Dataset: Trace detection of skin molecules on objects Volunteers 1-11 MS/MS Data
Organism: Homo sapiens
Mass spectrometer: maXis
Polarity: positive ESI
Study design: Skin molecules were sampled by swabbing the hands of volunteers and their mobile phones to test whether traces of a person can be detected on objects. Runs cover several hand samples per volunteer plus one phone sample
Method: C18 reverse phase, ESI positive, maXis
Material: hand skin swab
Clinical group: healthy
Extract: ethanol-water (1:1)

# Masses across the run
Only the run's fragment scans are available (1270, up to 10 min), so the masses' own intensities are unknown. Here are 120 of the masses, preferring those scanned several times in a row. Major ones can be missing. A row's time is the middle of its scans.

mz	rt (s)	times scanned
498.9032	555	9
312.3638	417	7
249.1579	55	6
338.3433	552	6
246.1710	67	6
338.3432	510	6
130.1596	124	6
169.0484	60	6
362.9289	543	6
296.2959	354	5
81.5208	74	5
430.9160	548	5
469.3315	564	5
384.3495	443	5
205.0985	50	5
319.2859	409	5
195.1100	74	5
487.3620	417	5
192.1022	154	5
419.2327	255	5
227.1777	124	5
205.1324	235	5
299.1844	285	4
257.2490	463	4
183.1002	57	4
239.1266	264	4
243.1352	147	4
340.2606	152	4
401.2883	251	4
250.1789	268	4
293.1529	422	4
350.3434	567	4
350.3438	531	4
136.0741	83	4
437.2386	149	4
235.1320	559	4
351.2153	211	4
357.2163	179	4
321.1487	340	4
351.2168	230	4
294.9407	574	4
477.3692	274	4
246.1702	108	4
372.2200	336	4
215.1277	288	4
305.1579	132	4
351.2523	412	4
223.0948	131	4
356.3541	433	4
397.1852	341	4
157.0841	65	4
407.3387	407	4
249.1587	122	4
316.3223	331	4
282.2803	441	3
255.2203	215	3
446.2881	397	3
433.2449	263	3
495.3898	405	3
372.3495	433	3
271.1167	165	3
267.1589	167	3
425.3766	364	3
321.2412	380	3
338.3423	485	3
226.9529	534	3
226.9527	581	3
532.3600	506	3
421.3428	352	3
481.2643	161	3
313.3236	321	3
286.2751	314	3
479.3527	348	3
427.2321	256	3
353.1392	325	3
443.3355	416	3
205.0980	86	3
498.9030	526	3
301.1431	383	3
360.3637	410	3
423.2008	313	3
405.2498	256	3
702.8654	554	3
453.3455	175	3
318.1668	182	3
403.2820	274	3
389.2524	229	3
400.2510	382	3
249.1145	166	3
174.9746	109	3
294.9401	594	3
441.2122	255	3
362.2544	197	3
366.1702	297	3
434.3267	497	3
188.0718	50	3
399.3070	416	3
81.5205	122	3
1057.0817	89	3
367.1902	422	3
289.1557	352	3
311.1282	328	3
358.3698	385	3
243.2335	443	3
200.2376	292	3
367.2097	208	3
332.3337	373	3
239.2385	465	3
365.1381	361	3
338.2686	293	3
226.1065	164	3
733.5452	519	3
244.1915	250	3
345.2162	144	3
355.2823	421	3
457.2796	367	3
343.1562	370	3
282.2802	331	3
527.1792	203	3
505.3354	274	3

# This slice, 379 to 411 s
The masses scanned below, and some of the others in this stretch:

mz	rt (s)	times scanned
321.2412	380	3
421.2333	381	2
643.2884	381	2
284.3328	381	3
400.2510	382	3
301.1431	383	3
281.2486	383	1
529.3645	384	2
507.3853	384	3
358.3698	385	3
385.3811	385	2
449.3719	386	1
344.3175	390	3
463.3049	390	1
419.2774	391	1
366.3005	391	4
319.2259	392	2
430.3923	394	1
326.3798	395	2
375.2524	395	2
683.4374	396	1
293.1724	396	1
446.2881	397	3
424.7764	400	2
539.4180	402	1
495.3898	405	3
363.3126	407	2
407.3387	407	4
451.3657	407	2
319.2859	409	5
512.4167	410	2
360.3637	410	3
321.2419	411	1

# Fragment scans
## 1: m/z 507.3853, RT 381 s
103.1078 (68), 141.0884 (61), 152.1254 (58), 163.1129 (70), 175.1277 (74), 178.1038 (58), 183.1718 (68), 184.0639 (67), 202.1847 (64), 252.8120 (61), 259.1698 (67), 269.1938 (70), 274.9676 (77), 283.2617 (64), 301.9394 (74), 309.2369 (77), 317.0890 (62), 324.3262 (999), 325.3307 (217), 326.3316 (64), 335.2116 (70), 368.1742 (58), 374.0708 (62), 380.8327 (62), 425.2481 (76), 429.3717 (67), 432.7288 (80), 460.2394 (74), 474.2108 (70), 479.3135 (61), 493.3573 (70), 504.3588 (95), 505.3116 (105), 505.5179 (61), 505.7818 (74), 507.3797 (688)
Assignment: [M+H]+ of C26H54N2O5S; probably CCCCCCCCCCCCCCCCCC(=O)NCCC[N+](C)(C)CC(O)CS(=O)(=O)[O-] or a near isomer.
Peak formulas, by exact mass: 184.0639 = C5H14NO4S+; 259.1698 = C17H23O2+; 269.1938 = C16H29OS+; 283.2617 = C18H35O2+; 309.2369 = C14H33N2O5+; 324.3262 = C21H42NO+; 507.3797 = C26H55N2O5S+ (precursor)

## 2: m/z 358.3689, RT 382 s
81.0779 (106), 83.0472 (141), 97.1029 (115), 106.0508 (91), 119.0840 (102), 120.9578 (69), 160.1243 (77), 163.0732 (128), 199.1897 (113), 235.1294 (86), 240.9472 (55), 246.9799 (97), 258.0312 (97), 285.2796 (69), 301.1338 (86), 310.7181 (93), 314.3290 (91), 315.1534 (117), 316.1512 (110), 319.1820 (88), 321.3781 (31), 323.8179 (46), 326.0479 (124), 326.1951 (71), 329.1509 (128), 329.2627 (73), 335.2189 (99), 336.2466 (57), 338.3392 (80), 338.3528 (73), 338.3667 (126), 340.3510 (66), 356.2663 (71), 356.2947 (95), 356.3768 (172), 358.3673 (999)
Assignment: Tentative composition C22H48NO2+. A better scan would help confirm this. Some main peaks are unassigned, so the spectrum may be mixed.

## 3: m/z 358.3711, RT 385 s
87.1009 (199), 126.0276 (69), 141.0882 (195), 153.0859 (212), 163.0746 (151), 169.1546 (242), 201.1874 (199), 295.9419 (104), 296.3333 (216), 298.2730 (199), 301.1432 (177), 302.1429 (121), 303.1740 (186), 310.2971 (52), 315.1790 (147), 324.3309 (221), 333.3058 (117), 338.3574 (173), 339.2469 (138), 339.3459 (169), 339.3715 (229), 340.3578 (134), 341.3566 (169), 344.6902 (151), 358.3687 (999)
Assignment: Tentative composition C22H48NO2+. Some main peaks are unassigned, so the spectrum may be mixed.

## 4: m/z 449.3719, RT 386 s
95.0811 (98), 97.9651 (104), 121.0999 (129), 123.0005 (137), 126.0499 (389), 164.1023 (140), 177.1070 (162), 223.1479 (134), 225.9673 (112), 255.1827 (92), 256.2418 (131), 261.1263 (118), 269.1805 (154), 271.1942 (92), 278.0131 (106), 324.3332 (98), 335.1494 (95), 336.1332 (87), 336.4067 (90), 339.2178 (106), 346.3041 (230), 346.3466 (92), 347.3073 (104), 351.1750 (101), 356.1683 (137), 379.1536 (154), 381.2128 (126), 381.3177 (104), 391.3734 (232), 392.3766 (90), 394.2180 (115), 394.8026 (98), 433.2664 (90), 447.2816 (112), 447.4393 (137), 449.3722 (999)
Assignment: Tentative composition C25H50N2NaO3+. This ion alone may not settle the call. Some main peaks are unassigned, so the spectrum may be mixed.

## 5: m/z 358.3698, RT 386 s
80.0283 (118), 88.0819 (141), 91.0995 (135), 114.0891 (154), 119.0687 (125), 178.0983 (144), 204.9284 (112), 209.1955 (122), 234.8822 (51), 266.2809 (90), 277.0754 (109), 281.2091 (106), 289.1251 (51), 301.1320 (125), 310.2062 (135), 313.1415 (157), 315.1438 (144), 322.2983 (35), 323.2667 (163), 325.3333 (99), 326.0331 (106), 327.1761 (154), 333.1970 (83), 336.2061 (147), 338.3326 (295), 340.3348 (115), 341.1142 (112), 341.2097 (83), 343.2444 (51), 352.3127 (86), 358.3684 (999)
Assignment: Tentative composition C22H48NO2+. A better scan would help confirm this. Some main peaks are unassigned, so the spectrum may be mixed.

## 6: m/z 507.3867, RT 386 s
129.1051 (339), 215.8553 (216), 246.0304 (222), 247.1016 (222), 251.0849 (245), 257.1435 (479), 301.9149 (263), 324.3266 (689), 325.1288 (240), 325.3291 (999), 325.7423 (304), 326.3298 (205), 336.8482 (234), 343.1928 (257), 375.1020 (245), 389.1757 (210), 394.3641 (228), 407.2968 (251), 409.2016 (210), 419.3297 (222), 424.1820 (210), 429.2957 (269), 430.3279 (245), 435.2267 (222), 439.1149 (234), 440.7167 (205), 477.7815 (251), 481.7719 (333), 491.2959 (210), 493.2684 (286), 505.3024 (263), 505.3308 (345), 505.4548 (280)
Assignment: Tentative composition C26H55N2O5S+.

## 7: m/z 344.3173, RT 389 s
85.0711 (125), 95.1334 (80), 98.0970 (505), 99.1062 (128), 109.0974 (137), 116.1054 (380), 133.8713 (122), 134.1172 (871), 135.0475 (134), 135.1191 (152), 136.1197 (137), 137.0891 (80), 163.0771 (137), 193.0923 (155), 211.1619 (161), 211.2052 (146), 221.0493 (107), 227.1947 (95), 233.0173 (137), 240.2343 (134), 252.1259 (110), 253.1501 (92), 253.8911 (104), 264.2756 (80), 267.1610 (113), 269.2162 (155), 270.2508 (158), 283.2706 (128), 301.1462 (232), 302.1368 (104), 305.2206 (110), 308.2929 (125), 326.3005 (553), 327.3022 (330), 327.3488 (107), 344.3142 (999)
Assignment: Tentative composition C20H42NO3+. Some main peaks are unassigned, so the spectrum may be mixed.

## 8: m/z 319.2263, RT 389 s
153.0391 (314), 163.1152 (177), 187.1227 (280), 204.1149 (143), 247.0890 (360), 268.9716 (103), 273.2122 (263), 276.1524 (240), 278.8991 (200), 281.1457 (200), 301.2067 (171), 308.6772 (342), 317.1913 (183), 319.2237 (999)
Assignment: Ion formula C18H32NaO3+; adduct and structure open. This ion alone may not settle the call. Some main peaks are unassigned, so the spectrum may be mixed.

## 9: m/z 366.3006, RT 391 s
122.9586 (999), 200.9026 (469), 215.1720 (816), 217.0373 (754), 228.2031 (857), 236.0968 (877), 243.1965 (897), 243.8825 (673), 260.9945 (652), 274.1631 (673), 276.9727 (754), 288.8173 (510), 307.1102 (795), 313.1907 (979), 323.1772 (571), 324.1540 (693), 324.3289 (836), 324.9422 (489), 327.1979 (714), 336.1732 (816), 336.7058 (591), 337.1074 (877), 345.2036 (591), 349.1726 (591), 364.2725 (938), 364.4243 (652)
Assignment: Ion formula C20H41NNaO3+; adduct and structure open. This ion alone may not settle the call.

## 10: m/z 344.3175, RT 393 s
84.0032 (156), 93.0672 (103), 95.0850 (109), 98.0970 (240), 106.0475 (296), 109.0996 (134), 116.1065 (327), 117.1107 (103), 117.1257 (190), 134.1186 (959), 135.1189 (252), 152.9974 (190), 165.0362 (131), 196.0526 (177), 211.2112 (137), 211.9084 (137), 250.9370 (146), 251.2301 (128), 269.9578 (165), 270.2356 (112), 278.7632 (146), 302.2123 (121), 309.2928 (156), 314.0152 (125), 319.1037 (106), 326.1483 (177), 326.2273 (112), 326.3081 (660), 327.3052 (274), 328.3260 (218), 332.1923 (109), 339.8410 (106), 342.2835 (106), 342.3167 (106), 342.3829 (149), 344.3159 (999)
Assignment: Ion formula C20H42NO3+; adduct and structure open. Some main peaks are unassigned, so the spectrum may be mixed.

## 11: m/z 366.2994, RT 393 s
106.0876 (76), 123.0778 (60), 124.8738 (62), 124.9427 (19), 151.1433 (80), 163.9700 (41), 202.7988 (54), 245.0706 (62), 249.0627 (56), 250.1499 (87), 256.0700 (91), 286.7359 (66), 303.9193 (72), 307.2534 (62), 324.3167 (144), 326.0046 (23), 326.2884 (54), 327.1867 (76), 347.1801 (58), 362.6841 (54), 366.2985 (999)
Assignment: Ion formula C20H41NNaO3+; adduct and structure open. This ion alone may not settle the call.

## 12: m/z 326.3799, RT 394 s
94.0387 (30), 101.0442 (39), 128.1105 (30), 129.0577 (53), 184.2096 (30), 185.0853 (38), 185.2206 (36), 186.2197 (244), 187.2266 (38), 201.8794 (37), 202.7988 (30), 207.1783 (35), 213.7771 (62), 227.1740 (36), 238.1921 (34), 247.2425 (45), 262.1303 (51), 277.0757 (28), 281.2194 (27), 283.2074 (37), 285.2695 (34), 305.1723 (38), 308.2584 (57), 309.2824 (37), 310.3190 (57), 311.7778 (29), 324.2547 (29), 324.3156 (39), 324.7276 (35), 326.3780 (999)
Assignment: Tentative composition C22H48N+.

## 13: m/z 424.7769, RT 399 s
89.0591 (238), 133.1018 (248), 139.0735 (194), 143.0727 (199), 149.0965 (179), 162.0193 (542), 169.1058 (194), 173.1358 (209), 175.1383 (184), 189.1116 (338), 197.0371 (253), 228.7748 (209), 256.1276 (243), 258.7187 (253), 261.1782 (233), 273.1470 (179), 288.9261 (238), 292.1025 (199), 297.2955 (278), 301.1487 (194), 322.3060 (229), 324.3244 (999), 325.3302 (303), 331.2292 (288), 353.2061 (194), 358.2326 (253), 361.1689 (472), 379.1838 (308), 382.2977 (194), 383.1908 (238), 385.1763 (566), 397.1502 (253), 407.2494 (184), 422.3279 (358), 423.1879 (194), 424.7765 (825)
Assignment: By mass alone: 149.0965 C10H13O+, 133.1018 C10H13+, 89.0591 C4H9O2+. Often a marker: 89.0591 (polyethylene glycol unit); isomers are possible.

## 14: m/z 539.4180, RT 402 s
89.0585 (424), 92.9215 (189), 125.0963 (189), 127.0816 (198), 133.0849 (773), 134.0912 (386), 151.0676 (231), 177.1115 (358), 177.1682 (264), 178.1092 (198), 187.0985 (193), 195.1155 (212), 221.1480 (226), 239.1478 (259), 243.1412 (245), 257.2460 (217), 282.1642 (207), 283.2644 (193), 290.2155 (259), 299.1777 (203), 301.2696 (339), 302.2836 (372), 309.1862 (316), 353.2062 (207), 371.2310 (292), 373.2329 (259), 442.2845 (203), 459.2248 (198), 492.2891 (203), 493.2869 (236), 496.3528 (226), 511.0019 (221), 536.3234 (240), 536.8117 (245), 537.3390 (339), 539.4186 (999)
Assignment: Ion C28H59O9+, likely [M+H]+ of C28H58O9; structure open. Some main peaks are unassigned, so the spectrum may be mixed.

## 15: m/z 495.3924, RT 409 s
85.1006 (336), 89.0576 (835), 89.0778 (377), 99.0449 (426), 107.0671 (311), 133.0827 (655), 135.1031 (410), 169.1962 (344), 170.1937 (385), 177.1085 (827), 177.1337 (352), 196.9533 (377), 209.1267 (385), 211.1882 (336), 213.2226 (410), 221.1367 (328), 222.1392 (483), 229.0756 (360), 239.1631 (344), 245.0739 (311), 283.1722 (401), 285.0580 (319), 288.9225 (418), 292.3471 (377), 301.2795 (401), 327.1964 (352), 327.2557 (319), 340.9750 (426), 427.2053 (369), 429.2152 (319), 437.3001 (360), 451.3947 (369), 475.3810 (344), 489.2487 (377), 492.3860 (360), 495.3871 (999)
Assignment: Tentative composition C26H55O8+. Some main peaks are unassigned, so the spectrum may be mixed.

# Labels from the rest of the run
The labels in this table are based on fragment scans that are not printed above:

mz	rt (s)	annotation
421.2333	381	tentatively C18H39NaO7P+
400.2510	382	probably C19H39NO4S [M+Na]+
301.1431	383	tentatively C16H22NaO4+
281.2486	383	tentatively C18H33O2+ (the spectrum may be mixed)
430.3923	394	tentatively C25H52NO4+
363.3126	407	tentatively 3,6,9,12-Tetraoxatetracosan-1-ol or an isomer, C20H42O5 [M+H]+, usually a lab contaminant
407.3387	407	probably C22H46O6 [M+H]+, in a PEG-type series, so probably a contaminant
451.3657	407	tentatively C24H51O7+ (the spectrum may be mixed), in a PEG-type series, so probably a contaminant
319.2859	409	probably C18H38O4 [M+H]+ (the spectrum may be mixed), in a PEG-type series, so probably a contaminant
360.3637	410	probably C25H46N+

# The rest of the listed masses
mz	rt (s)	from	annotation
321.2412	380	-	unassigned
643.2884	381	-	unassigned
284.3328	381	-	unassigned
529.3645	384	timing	probably [M+Na]+ of the molecule that gives 507.3853 (C26H54N2O5S), usually a lab contaminant
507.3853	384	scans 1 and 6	likely CCCCCCCCCCCCCCCCCC(=O)NCCC[N+](C)(C)CC(O)CS(=O)(=O)[O-] or an isomer, C26H54N2O5S [M+H]+, usually a lab contaminant
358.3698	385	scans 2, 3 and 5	tentatively C22H48NO2+ (the spectrum may be mixed)
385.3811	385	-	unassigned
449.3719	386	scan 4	tentatively C25H50N2NaO3+ (the spectrum may be mixed)
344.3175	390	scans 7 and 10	tentatively C20H42NO3+ (the spectrum may be mixed)
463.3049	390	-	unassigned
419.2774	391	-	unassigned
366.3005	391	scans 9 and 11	probably C20H41NNaO3+
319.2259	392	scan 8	probably C18H32NaO3+ (the spectrum may be mixed)
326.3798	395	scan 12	tentatively C22H48N+
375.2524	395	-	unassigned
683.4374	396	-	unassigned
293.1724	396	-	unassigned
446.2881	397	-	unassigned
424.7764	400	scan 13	unassigned
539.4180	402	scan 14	probably C28H58O9 [M+H]+ (the spectrum may be mixed), in a PEG-type series, so probably a contaminant
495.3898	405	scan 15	tentatively C26H55O8+ (the spectrum may be mixed), in a PEG-type series, so probably a contaminant
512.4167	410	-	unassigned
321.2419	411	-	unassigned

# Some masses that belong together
- At 384 s, 2 masses probably come from one molecule, likely CCCCCCCCCCCCCCCCCC(=O)NCCC[N+](C)(C)CC(O)CS(=O)(=O)[O-] or an isomer (C26H54N2O5S), usually a lab contaminant: 507.3853 [M+H]+ and 529.3645 [M+Na]+.